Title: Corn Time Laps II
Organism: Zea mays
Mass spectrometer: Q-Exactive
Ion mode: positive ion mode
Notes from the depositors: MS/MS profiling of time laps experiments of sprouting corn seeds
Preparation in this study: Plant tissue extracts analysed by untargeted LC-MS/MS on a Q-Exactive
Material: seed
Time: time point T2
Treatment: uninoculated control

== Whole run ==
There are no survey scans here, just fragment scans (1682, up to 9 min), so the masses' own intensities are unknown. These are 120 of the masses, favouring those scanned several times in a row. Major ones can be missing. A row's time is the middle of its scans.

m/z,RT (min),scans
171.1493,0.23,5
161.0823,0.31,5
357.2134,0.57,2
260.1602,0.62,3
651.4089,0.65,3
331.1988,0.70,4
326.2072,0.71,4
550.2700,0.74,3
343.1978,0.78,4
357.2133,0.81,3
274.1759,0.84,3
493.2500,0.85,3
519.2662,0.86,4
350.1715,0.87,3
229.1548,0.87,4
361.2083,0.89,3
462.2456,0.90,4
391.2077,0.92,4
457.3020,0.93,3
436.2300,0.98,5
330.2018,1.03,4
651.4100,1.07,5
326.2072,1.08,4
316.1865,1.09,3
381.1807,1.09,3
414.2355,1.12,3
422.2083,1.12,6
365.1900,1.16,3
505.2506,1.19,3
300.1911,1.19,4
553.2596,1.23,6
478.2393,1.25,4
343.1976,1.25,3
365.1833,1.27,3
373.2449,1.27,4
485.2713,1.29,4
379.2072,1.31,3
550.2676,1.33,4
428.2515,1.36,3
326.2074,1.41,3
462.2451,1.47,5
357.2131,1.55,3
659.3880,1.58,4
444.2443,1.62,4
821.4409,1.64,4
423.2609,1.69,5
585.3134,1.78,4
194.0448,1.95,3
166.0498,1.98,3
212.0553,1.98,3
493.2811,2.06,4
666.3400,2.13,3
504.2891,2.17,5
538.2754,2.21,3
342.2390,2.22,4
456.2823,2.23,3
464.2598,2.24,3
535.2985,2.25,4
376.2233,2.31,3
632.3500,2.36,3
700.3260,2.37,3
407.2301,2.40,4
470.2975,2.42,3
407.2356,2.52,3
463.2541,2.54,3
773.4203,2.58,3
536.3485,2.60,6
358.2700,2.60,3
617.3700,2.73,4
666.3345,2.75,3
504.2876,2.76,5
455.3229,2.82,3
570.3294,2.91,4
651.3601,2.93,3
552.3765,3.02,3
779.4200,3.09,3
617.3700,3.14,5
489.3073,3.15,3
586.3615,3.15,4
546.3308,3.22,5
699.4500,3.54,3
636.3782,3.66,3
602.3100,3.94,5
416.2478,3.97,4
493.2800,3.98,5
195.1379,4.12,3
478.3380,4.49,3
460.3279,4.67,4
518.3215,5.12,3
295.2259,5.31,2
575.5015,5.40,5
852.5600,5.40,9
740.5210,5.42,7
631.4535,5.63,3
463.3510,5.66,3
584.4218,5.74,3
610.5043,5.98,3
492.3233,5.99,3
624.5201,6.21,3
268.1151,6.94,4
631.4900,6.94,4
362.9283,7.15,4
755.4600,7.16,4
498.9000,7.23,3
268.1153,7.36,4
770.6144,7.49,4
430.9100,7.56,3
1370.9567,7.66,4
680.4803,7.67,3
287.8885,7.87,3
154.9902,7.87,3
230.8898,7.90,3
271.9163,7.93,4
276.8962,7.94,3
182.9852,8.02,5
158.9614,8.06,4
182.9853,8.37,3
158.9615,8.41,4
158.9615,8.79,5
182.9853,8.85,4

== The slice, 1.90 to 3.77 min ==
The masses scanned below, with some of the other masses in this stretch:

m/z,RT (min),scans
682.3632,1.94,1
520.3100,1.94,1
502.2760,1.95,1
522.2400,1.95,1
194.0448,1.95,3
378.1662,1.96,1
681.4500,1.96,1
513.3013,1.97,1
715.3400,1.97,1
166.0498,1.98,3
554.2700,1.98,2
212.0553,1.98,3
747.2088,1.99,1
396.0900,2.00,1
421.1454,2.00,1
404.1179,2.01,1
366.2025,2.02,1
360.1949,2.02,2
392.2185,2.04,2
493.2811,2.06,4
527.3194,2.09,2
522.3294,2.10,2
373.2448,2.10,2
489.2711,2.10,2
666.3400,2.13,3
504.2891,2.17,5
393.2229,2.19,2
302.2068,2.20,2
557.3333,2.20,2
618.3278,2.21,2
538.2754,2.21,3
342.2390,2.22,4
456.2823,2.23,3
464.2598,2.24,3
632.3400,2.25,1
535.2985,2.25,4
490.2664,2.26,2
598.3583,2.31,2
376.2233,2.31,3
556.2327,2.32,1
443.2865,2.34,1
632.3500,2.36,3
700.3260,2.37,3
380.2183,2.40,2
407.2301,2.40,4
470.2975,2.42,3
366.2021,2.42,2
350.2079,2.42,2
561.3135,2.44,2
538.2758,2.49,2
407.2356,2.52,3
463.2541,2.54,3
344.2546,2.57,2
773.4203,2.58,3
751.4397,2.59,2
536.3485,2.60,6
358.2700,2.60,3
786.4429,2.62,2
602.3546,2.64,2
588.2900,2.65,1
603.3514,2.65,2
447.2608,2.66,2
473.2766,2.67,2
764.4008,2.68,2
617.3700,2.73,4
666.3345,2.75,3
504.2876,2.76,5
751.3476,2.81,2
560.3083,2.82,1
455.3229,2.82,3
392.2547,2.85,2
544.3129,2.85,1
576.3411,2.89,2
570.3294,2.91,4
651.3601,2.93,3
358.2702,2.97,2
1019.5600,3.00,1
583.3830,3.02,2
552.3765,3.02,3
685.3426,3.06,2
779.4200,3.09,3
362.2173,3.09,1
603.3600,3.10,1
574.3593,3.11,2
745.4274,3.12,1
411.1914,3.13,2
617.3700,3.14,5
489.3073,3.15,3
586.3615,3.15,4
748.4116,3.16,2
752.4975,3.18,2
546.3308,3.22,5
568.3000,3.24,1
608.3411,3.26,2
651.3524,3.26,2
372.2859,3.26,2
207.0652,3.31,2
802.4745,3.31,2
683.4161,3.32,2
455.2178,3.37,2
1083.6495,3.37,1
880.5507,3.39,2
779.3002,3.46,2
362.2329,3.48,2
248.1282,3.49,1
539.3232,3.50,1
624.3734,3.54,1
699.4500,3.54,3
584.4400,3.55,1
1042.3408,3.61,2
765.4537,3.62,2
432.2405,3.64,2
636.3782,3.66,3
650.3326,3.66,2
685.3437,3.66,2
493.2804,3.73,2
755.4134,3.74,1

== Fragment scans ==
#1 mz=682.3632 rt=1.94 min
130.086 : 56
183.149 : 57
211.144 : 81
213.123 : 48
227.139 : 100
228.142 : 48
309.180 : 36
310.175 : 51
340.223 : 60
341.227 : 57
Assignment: Unknown.

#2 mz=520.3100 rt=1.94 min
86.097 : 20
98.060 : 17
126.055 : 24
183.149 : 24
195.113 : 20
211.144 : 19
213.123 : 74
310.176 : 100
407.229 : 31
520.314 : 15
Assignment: Likely formula C26H41N5O6 ([M+H]+, ion C26H42N5O6+). Likely class: Polypeptides.
Candidates for C26H41N5O6 [M+H]+, with the chance of each:
  CCC(C)C(N)C(=O)N1CCCC1C(=O)N1CCCC1C(=O)N1CCCC1C(=O)N1CCCC1C(=O)O (in silico) 12%
  CC(C)CC(N)C(=O)N1CCCC1C(=O)N1CCCC1C(=O)N1CCCC1C(=O)N1CCCC1C(=O)O (in silico) 8%
  none of these 80%
Peaks:
  86.097 = C5H12N+
  98.060 = C5H8NO+
  126.055 = C6H8NO2+
  183.149 = C10H19N2O+
  195.113 = C10H15N2O2+
  211.144 = C11H19N2O2+
  213.123 = C10H17N2O3+
  310.176 = C15H24N3O4+
  407.229 = C20H31N4O5+
  520.314 = precursor

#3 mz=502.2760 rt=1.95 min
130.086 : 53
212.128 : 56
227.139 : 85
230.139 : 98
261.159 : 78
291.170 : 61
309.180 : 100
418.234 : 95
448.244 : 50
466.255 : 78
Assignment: Ion formula probably C23H40N3O9+.
Peaks:
  130.086 = C6H12NO2+
  212.128 = C11H18NO3+
  227.139 = C11H19N2O3+
  230.139 = C11H20NO4+
  261.159 = C15H21N2O2+
  291.170 = C16H23N2O3+
  309.180 = C16H25N2O4+
  418.234 = C22H32N3O5+
  448.244 = C23H34N3O6+
  466.255 = C23H36N3O7+

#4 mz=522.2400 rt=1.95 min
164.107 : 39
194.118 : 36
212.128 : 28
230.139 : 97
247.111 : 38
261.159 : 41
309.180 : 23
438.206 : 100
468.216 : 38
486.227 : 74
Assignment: No annotation.

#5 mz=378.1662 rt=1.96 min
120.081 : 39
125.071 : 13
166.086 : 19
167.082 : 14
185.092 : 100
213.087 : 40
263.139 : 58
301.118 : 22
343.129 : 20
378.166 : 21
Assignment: [M+H]+ of C18H23N3O6; a weak lead is Asp-Pro-Phe, NC(CC(=O)O)C(=O)N1CCCC1C(=O)NC(Cc1ccccc1)C(=O)O or something close to it.
Peaks:
  120.081 = C8H10N+
  125.071 = C6H9N2O+
  166.086 = C9H12NO2+
  167.082 = C8H11N2O2+
  185.092 = C8H13N2O3+
  213.087 = C9H13N2O4+
  263.139 = C14H19N2O3+
  301.118 = C16H17N2O4+
  343.129 = C18H19N2O5+
  378.166 = precursor

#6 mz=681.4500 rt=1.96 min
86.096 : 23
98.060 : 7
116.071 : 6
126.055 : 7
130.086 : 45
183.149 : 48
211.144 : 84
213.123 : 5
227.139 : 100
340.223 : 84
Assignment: By mass alone: 116.071 C5H10NO2+, 86.096 C5H12N+.

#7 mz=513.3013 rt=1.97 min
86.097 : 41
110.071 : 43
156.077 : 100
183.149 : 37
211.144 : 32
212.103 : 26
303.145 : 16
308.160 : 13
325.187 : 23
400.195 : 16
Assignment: Likely formula C23H40N6O7 ([M+H]+, ion C23H41N6O7+). This scan alone may not settle the call.
Peaks:
  86.097 = C5H12N+
  110.071 = C5H8N3+
  156.077 = C6H10N3O2+
  183.149 = C10H19N2O+
  211.144 = C11H19N2O2+
  212.103 = C9H14N3O3+
  303.145 = C14H23O7+
  308.160 = C15H22N3O4+
  325.187 = C15H25N4O4+

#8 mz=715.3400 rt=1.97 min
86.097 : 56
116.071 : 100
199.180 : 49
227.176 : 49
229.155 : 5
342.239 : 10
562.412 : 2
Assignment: By mass alone: 116.071 C5H10NO2+, 86.097 C5H12N+.

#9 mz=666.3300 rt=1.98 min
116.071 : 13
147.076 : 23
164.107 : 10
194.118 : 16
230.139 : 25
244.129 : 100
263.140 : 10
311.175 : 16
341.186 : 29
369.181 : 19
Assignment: By mass alone: 116.071 C5H10NO2+.

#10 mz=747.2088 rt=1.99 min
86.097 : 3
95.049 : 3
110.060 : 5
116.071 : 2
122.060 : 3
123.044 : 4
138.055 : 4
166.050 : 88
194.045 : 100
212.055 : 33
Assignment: Ion formula probably C30H39N2O20+. Likely class: Organooxygen compounds.
Peaks:
  110.060 = C6H8NO+
  166.050 = C8H8NO3+
  194.045 = C9H8NO4+
  212.055 = C9H10NO5+

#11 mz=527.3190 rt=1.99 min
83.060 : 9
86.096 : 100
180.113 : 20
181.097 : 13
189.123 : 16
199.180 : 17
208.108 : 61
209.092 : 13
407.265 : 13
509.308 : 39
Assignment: Likely formula C24H42N6O7 ([M+H]+, ion C24H43N6O7+).
Peaks:
  83.060 = C4H7N2+
  86.096 = C5H12N+
  180.113 = C9H14N3O+
  181.097 = C9H13N2O2+
  189.123 = C8H17N2O3+
  199.180 = C11H23N2O+
  208.108 = C10H14N3O2+
  209.092 = C10H13N2O3+
  407.265 = C21H35N4O4+
  509.308 = C24H41N6O6+

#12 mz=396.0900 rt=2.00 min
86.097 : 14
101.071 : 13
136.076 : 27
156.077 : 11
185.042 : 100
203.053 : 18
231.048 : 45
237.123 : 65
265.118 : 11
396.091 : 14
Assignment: Likely formula C15H19NO10 ([M+Na]+, ion C15H19NNaO10+).
Peaks:
  86.097 = C5H12N+
  136.076 = C8H10NO+
  185.042 = C6H10NaO5+
  203.053 = C6H12NaO6+
  231.048 = C7H12NaO7+
  396.091 = precursor

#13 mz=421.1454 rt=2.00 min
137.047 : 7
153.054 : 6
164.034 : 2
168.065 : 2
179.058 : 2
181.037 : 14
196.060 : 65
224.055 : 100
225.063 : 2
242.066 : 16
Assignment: Likely COc1ccc2c(c1OC)OC(OC1OC(CO)C(O)C(O)C1O)C(=O)N2O or a close isomer (C16H21NO11, [M+NH4]+). Likely class: Organooxygen compounds.
Peaks:
  153.054 = C8H9O3+
  181.037 = C8H7NO4+•
  196.060 = C9H10NO4+
  224.055 = C10H10NO5+
  242.066 = C10H12NO6+

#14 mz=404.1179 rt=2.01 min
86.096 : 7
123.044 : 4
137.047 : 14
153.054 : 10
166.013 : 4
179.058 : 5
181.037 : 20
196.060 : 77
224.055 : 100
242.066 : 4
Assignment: Elutes with scan 13, and the two masses fit one molecule, C16H21NO11, as [M+NH4]+ there and [M+H]+ here. [M+H]+ of C16H21NO11; a weak lead is COc1ccc2c(c1OC)OC(OC1OC(CO)C(O)C(O)C1O)C(=O)N2O or something close to it. Likely class: Organooxygen compounds.
Peaks:
  86.096 = C5H12N+
  137.047 = C7H7NO2+•
  153.054 = C8H9O3+
  181.037 = C8H7NO4+•
  196.060 = C9H10NO4+
  224.055 = C10H10NO5+
  242.066 = C10H12NO6+

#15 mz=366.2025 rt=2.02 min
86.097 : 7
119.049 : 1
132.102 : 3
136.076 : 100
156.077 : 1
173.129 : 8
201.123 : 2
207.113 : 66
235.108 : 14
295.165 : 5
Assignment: [M+H]+ of C18H27N3O5; a weak lead is Ala-Tyr-Leu, CC(C)CC(NC(=O)C(Cc1ccc(O)cc1)NC(=O)C(C)N)C(=O)O or something close to it.
Peaks:
  86.097 = C5H12N+
  136.076 = C8H10NO+
  173.129 = C8H17N2O2+
  207.113 = C11H15N2O2+
  235.108 = C12H15N2O3+
  295.165 = C15H23N2O4+

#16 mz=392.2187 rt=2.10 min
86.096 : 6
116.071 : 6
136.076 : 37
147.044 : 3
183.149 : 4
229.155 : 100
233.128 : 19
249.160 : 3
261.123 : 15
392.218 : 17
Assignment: The ion is C20H30N3O5+.
Peaks:
  86.096 = C5H12N+
  116.071 = C5H10NO2+
  136.076 = C8H10NO+
  229.155 = C11H21N2O3+
  233.128 = C13H17N2O2+
  261.123 = C14H17N2O3+
  392.218 = precursor

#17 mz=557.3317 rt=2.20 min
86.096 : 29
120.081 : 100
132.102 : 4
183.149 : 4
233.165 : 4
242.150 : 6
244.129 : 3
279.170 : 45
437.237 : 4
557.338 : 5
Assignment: [2M+H]+ of C15H22N2O3; a weak lead is H-Ile-Phe, CCC(C)C(N)C(=O)NC(Cc1ccccc1)C(=O)O or something close to it. Another ion of the same compound would help confirm this.
Peaks:
  86.096 = C5H12N+
  120.081 = C8H10N+
  183.149 = C10H19N2O+
  242.150 = C11H20N3O3+
  279.170 = C15H23N2O3+
  437.237 = C21H33N4O6+
  557.338 = precursor

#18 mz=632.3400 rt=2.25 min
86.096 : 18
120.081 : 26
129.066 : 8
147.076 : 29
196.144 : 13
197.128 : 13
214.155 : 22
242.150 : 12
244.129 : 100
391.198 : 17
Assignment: Ion formula probably C30H46N7O8+. Another ion of the same compound would help confirm this.
Peaks:
  86.096 = C5H12N+
  120.081 = C8H10N+
  129.066 = C5H9N2O2+
  147.076 = C5H11N2O3+
  196.144 = C10H18N3O+
  197.128 = C10H17N2O2+
  214.155 = C10H20N3O2+
  242.150 = C11H20N3O3+
  391.198 = C19H27N4O5+

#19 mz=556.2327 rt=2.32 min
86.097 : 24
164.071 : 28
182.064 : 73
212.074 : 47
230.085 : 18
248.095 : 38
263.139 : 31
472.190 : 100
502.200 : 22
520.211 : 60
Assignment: Likely formula C25H37N3O9S ([M+H]+, ion C25H38N3O9S+). Likely class: Carboxylic acids and derivatives.
Peaks:
  86.097 = C5H12N+
  164.071 = C9H10NO2+
  182.064 = C9H12NOS+
  212.074 = C10H14NO2S+
  230.085 = C10H16NO3S+
  248.095 = C10H18NO4S+
  263.139 = C14H19N2O3+
  472.190 = C24H30N3O5S+
  502.200 = C25H32N3O6S+
  520.211 = C25H34N3O7S+

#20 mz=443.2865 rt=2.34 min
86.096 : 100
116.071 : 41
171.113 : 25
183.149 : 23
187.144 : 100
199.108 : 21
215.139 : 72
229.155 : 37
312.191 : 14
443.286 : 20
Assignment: Likely formula C21H38N4O6 ([M+H]+, ion C21H39N4O6+).
Peaks:
  86.096 = C5H12N+
  116.071 = C5H10NO2+
  171.113 = C8H15N2O2+
  183.149 = C10H19N2O+
  187.144 = C9H19N2O2+
  199.108 = C9H15N2O3+
  215.139 = C10H19N2O3+
  229.155 = C11H21N2O3+
  312.191 = C15H26N3O4+
  443.286 = precursor

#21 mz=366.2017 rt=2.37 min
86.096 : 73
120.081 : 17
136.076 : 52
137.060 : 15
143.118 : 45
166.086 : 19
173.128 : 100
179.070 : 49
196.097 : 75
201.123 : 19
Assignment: Likely formula C18H27N3O5 ([M+H]+, ion C18H28N3O5+).
Peaks:
  86.096 = C5H12N+
  120.081 = C8H10N+
  136.076 = C8H10NO+
  137.060 = C8H9O2+
  143.118 = C7H15N2O+
  166.086 = C9H12NO2+
  173.128 = C8H17N2O2+
  179.070 = C10H11O3+
  196.097 = C10H14NO3+
  201.123 = C9H17N2O3+

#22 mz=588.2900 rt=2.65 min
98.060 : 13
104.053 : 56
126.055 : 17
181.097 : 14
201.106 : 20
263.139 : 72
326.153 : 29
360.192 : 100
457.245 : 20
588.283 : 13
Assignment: Ion formula probably C26H46N5O6S2+.
Peaks:
  98.060 = C5H8NO+
  104.053 = C4H10NS+
  126.055 = C6H8NO2+
  181.097 = C9H13N2O2+
  201.106 = C9H17N2OS+
  263.139 = C14H19N2O3+
  326.153 = C15H24N3O3S+
  588.283 = precursor

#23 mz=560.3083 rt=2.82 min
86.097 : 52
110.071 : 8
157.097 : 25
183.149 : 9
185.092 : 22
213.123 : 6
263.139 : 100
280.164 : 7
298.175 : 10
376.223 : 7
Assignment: By mass alone: 86.097 C5H12N+.

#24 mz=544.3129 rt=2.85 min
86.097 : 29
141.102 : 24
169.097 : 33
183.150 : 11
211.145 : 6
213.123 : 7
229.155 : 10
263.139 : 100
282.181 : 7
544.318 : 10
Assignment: Likely formula C28H41N5O6 ([M+H]+, ion C28H42N5O6+). Likely class: Polypeptides.
Peaks:
  86.097 = C5H12N+
  141.102 = C7H13N2O+
  169.097 = C8H13N2O2+
  183.150 = C10H19N2O+
  211.145 = C11H19N2O2+
  213.123 = C10H17N2O3+
  229.155 = C11H21N2O3+
  263.139 = C14H19N2O3+
  282.181 = C14H24N3O3+
  544.318 = precursor

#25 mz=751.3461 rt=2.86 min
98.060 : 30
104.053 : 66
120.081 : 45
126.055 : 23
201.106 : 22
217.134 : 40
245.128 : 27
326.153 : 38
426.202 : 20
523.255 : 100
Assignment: Likely formula C38H50N6O8S ([M+H]+, ion C38H51N6O8S+). Likely class: Polypeptides.
Candidates for C38H50N6O8S [M+H]+, with the chance of each:
  CSCCC(N)C(=O)N1CCCC1C(=O)N1CCCC1C(=O)N1CCCC1C(=O)NC(Cc1ccccc1)C(=O)NC(Cc1ccc(O)cc1)C(=O)O (in silico) 20%
  none of these 80%
Peaks:
  98.060 = C5H8NO+
  104.053 = C4H10NS+
  120.081 = C8H10N+
  126.055 = C6H8NO2+
  201.106 = C9H17N2OS+
  217.134 = C13H17N2O+
  245.128 = C14H17N2O2+

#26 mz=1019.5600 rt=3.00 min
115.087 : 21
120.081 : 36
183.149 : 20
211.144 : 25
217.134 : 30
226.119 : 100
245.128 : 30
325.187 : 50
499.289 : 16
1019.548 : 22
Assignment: Ion formula probably C51H75N10O12+.
Peaks:
  115.087 = C5H11N2O+
  120.081 = C8H10N+
  183.149 = C10H19N2O+
  211.144 = C11H19N2O2+
  217.134 = C13H17N2O+
  226.119 = C10H16N3O3+
  245.128 = C14H17N2O2+
  1019.548 = precursor

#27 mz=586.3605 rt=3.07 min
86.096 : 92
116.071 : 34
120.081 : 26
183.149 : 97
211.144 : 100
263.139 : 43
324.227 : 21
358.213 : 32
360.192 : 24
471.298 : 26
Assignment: Likely formula C31H47N5O6 ([M+H]+, ion C31H48N5O6+). Likely class: Polypeptides.
Peaks:
  86.096 = C5H12N+
  116.071 = C5H10NO2+
  120.081 = C8H10N+
  183.149 = C10H19N2O+
  211.144 = C11H19N2O2+
  263.139 = C14H19N2O3+
  324.227 = C17H30N3O3+
  358.213 = C20H28N3O3+
  360.192 = C19H26N3O4+
  471.298 = C26H39N4O4+

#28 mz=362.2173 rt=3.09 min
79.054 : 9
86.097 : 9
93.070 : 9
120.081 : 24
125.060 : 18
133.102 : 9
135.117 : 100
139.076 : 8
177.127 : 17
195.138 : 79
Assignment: Ion formula probably C17H32NO7+.
Peaks:
  79.054 = C6H7+
  93.070 = C7H9+
  125.060 = C7H9O2+
  133.102 = C10H13+
  135.117 = C10H15+
  139.076 = C8H11O2+
  177.127 = C12H17O+
  195.138 = C12H19O2+

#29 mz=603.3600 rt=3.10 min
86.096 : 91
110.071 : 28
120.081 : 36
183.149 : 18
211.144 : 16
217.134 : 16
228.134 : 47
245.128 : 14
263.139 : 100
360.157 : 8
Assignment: By mass alone: 120.081 C8H10N+, 86.096 C5H12N+.

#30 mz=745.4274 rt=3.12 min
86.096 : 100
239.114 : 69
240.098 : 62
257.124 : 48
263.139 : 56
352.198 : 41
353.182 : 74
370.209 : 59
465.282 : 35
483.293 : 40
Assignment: Likely formula C36H56N8O9 ([M+H]+, ion C36H57N8O9+). Likely class: Polypeptides.
Peaks:
  86.096 = C5H12N+
  263.139 = C14H19N2O3+

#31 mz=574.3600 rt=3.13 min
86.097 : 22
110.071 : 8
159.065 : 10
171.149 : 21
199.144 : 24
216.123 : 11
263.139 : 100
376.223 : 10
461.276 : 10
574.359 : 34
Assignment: Likely formula C30H47N5O6 ([M+H]+, ion C30H48N5O6+). Likely class: Polypeptides.
Peaks:
  86.097 = C5H12N+
  110.071 = C5H8N3+
  159.065 = C7H11O4+
  171.149 = C9H19N2O+
  199.144 = C10H19N2O2+
  263.139 = C14H19N2O3+
  376.223 = C20H30N3O4+
  461.276 = C24H37N4O5+
  574.359 = precursor

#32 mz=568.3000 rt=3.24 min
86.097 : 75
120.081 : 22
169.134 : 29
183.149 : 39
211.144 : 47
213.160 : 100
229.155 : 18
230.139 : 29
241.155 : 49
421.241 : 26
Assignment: By mass alone: 120.081 C8H10N+, 86.097 C5H12N+.

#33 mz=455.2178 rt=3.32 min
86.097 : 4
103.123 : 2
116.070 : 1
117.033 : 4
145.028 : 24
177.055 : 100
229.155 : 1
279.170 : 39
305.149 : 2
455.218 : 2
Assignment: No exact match. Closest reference: Diferuloyl putrescine, COc1cc(C=CC(=O)NCCCCNC(=O)C=Cc2ccc(O)c(OC)c2)ccc1O ([M+H]+ 441.2020), shifted by +14.0157 (+CH2). Formula C25H30N2O6, [M+H]+. Suggests one more CH2 (methylated form or homolog). The scaffold is a hypothesis.
Peaks:
  117.033 = C8H5O+
  145.028 = C9H5O2+
  177.055 = C10H9O3+
  279.170 = C15H23N2O3+
  455.218 = precursor

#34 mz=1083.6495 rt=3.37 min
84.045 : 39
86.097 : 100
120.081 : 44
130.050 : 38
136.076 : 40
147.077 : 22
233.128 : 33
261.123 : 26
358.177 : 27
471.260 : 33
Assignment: By mass alone: 130.050 C5H8NO3+, 120.081 C8H10N+, 86.097 C5H12N+, 84.045 C4H6NO+.

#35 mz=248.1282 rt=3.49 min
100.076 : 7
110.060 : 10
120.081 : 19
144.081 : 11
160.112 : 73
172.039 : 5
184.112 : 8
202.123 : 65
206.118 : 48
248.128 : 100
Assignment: Likely formula C14H17NO3 ([M+H]+, ion C14H18NO3+). Likely class: Carboxylic acids and derivatives.
Candidates for C14H17NO3 [M+H]+, with the chance of each:
  2-(4-oxopent-2-en-2-ylamino)-3-phenylpropanoic acid, CC(=O)C=C(C)NC(Cc1ccccc1)C(=O)O 44%
  none of these 56%
Peaks:
  100.076 = C5H10NO+
  110.060 = C6H8NO+
  120.081 = C8H10N+
  144.081 = C10H10N+
  160.112 = C11H14N+
  184.112 = C13H14N+
  202.123 = C13H16NO+
  206.118 = C12H16NO2+
  248.128 = precursor

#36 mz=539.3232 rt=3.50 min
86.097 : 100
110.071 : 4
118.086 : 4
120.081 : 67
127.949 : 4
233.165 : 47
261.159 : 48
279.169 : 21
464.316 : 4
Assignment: Likely formula C30H42N4O5 ([M+H]+, ion C30H43N4O5+). Likely class: Polypeptides.
Peaks:
  86.097 = C5H12N+
  118.086 = C5H12NO2+
  120.081 = C8H10N+
  233.165 = C14H21N2O+
  261.159 = C15H21N2O2+
  279.169 = C15H23N2O3+

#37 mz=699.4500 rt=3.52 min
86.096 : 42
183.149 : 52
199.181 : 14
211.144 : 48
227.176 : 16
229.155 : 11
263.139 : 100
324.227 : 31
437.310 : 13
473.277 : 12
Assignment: By mass alone: 86.096 C5H12N+.

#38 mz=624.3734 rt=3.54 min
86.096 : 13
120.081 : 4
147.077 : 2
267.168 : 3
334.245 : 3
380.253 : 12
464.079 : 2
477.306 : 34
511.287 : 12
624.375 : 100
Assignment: By mass alone: 120.081 C8H10N+, 86.096 C5H12N+.

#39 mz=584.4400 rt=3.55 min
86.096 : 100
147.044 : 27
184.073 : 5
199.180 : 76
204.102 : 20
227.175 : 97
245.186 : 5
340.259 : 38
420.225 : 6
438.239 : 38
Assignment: [M+H]+ of C30H57N5O6; a weak lead is CC(C)CC(N)C(=O)NC(CC(C)C)C(=O)NC(CC(C)C)C(=O)NC(CC(C)C)C(=O)NC(CC(C)C)C(=O)O or something close to it.
Candidates for C30H57N5O6 [M+H]+, with the chance of each:
  CC(C)CC(N)C(=O)NC(CC(C)C)C(=O)NC(CC(C)C)C(=O)NC(CC(C)C)C(=O)NC(CC(C)C)C(=O)O 24%
  none of these 76%
Peaks:
  86.096 = C5H12N+
  147.044 = C9H7O2+
  199.180 = C11H23N2O+
  204.102 = C12H14NO2+
  227.175 = C12H23N2O2+
  245.186 = C12H25N2O3+
  340.259 = C18H34N3O3+

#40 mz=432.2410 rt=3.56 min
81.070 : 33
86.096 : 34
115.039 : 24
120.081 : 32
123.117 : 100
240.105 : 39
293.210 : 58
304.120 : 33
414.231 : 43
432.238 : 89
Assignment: Likely formula C21H37NO6S ([M+H]+, ion C21H38NO6S+). This scan alone may not settle the call.
Peaks:
  81.070 = C6H9+
  86.096 = C5H12N+
  115.039 = C5H7O3+
  120.081 = C8H10N+
  123.117 = C9H15+
  240.105 = C12H18NO2S+
  293.210 = C18H29O3+
  304.120 = C13H22NO5S+
  414.231 = C21H36NO5S+
  432.238 = precursor

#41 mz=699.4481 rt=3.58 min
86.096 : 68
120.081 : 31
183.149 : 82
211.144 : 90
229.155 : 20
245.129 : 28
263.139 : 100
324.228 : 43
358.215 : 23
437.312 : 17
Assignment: By mass alone: 120.081 C8H10N+, 86.096 C5H12N+.

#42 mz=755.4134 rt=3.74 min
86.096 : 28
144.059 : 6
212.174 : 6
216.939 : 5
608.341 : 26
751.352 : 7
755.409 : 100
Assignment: Ion formula probably C40H56N6NaO7+. Another ion of the same compound would help confirm this.
Peaks:
  86.096 = C5H12N+
  755.409 = precursor

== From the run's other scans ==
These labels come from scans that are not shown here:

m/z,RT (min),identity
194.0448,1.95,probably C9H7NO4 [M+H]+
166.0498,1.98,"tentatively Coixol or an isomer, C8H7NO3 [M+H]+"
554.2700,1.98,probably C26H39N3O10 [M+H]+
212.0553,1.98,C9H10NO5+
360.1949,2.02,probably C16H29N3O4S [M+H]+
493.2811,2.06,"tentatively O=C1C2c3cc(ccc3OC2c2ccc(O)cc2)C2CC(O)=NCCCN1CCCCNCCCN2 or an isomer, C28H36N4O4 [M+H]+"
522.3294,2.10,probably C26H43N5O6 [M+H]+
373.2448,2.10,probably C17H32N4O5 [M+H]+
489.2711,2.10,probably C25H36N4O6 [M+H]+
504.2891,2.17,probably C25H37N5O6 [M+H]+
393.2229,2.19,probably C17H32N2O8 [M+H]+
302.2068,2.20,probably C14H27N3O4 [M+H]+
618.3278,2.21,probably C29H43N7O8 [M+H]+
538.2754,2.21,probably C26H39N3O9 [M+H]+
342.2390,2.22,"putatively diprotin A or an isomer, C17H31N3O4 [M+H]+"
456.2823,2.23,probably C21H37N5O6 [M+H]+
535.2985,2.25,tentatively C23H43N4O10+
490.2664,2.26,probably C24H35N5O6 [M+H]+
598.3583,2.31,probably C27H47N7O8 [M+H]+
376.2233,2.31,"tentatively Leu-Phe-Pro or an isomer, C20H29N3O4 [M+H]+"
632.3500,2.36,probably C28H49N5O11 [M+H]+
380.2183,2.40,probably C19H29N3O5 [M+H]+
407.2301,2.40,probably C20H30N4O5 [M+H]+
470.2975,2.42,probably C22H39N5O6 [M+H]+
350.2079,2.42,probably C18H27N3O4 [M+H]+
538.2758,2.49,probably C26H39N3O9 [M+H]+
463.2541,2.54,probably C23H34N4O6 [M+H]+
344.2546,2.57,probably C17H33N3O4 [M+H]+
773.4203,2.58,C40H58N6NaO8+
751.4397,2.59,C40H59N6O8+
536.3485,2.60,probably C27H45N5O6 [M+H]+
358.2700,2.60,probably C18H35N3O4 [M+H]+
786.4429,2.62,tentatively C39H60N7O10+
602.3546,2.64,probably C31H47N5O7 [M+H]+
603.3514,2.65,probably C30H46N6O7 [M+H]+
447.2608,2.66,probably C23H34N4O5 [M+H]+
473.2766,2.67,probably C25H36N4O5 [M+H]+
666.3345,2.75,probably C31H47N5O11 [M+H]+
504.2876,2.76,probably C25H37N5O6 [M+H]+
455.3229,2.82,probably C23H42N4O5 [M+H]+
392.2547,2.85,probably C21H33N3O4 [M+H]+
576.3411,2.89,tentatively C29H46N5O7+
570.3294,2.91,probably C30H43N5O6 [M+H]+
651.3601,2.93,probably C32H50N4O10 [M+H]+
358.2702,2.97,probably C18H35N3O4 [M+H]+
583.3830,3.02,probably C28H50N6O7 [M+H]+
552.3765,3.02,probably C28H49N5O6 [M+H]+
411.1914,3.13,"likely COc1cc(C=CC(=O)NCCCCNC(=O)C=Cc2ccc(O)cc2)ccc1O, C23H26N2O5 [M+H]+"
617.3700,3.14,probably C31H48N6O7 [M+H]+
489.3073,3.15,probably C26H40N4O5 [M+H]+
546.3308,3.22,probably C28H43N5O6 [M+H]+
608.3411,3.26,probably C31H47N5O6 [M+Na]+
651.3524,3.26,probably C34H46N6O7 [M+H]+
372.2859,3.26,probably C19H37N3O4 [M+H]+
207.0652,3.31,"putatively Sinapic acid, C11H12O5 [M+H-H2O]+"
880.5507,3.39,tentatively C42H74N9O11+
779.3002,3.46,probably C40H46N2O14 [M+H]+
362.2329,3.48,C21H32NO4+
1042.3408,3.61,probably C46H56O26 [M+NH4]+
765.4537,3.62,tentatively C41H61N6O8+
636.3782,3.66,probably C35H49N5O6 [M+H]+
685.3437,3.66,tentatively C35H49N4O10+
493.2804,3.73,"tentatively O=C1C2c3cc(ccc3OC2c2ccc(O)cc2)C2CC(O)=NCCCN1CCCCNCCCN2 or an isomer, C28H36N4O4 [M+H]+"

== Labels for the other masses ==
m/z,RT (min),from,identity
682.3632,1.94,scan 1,unlabelled
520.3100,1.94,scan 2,probably C26H41N5O6 [M+H]+
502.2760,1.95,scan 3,tentatively C23H40N3O9+
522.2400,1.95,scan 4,unlabelled
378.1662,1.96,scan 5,"tentatively Asp-Pro-Phe or an isomer, C18H23N3O6 [M+H]+"
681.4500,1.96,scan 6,unlabelled
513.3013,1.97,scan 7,probably C23H40N6O7 [M+H]+
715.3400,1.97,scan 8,unlabelled
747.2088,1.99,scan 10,tentatively C30H39N2O20+
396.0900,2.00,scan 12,probably C15H19NO10 [M+Na]+
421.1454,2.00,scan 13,"likely COc1ccc2c(c1OC)OC(OC1OC(CO)C(O)C(O)C1O)C(=O)N2O or an isomer, C16H21NO11 [M+NH4]+"
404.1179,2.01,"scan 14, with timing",probably [M+H]+ of the molecule that gives 421.1454 (C16H21NO11)
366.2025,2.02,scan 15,"tentatively Ala-Tyr-Leu or an isomer, C18H27N3O5 [M+H]+"
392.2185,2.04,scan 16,C20H30N3O5+
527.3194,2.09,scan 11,probably C24H42N6O7 [M+H]+
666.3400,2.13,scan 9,unlabelled
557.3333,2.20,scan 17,"tentatively H-Ile-Phe or an isomer, C15H22N2O3 [2M+H]+"
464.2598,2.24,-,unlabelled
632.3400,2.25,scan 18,tentatively C30H46N7O8+
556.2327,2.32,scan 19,probably C25H37N3O9S [M+H]+
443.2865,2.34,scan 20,probably C21H38N4O6 [M+H]+
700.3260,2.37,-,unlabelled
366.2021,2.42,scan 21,probably C18H27N3O5 [M+H]+
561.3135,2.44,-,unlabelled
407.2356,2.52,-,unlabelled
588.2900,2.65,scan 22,tentatively C26H46N5O6S2+
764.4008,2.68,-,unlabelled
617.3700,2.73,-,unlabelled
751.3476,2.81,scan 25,probably C38H50N6O8S [M+H]+
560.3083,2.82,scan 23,unlabelled
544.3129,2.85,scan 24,probably C28H41N5O6 [M+H]+
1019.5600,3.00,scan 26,tentatively C51H75N10O12+
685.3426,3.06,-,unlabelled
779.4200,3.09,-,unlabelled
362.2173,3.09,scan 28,tentatively C17H32NO7+
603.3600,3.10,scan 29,unlabelled
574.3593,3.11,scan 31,probably C30H47N5O6 [M+H]+
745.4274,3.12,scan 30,probably C36H56N8O9 [M+H]+
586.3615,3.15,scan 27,probably C31H47N5O6 [M+H]+
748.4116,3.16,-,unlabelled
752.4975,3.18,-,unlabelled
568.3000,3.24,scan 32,unlabelled
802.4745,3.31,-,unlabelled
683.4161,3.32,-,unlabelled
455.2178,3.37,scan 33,probably C25H30N2O6 [M+H]+
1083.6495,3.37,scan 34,unlabelled
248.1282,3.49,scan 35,probably C14H17NO3 [M+H]+
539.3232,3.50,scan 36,probably C30H42N4O5 [M+H]+
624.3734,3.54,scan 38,unlabelled
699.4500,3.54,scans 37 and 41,unlabelled
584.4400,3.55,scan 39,"tentatively CC(C)CC(N)C(=O)NC(CC(C)C)C(=O)NC(CC(C)C)C(=O)NC(CC(C)C)C(=O)NC(CC(C)C)C(=O)O or an isomer, C30H57N5O6 [M+H]+"
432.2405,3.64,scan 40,probably C21H37NO6S [M+H]+
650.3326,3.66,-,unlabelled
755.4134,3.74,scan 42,tentatively C40H56N6NaO7+

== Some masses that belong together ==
- At 2.00 min, 2 masses probably come from one molecule, likely COc1ccc2c(c1OC)OC(OC1OC(CO)C(O)C(O)C1O)C(=O)N2O or an isomer (C16H21NO11): 421.1454 [M+NH4]+ and 404.1179 [M+H]+.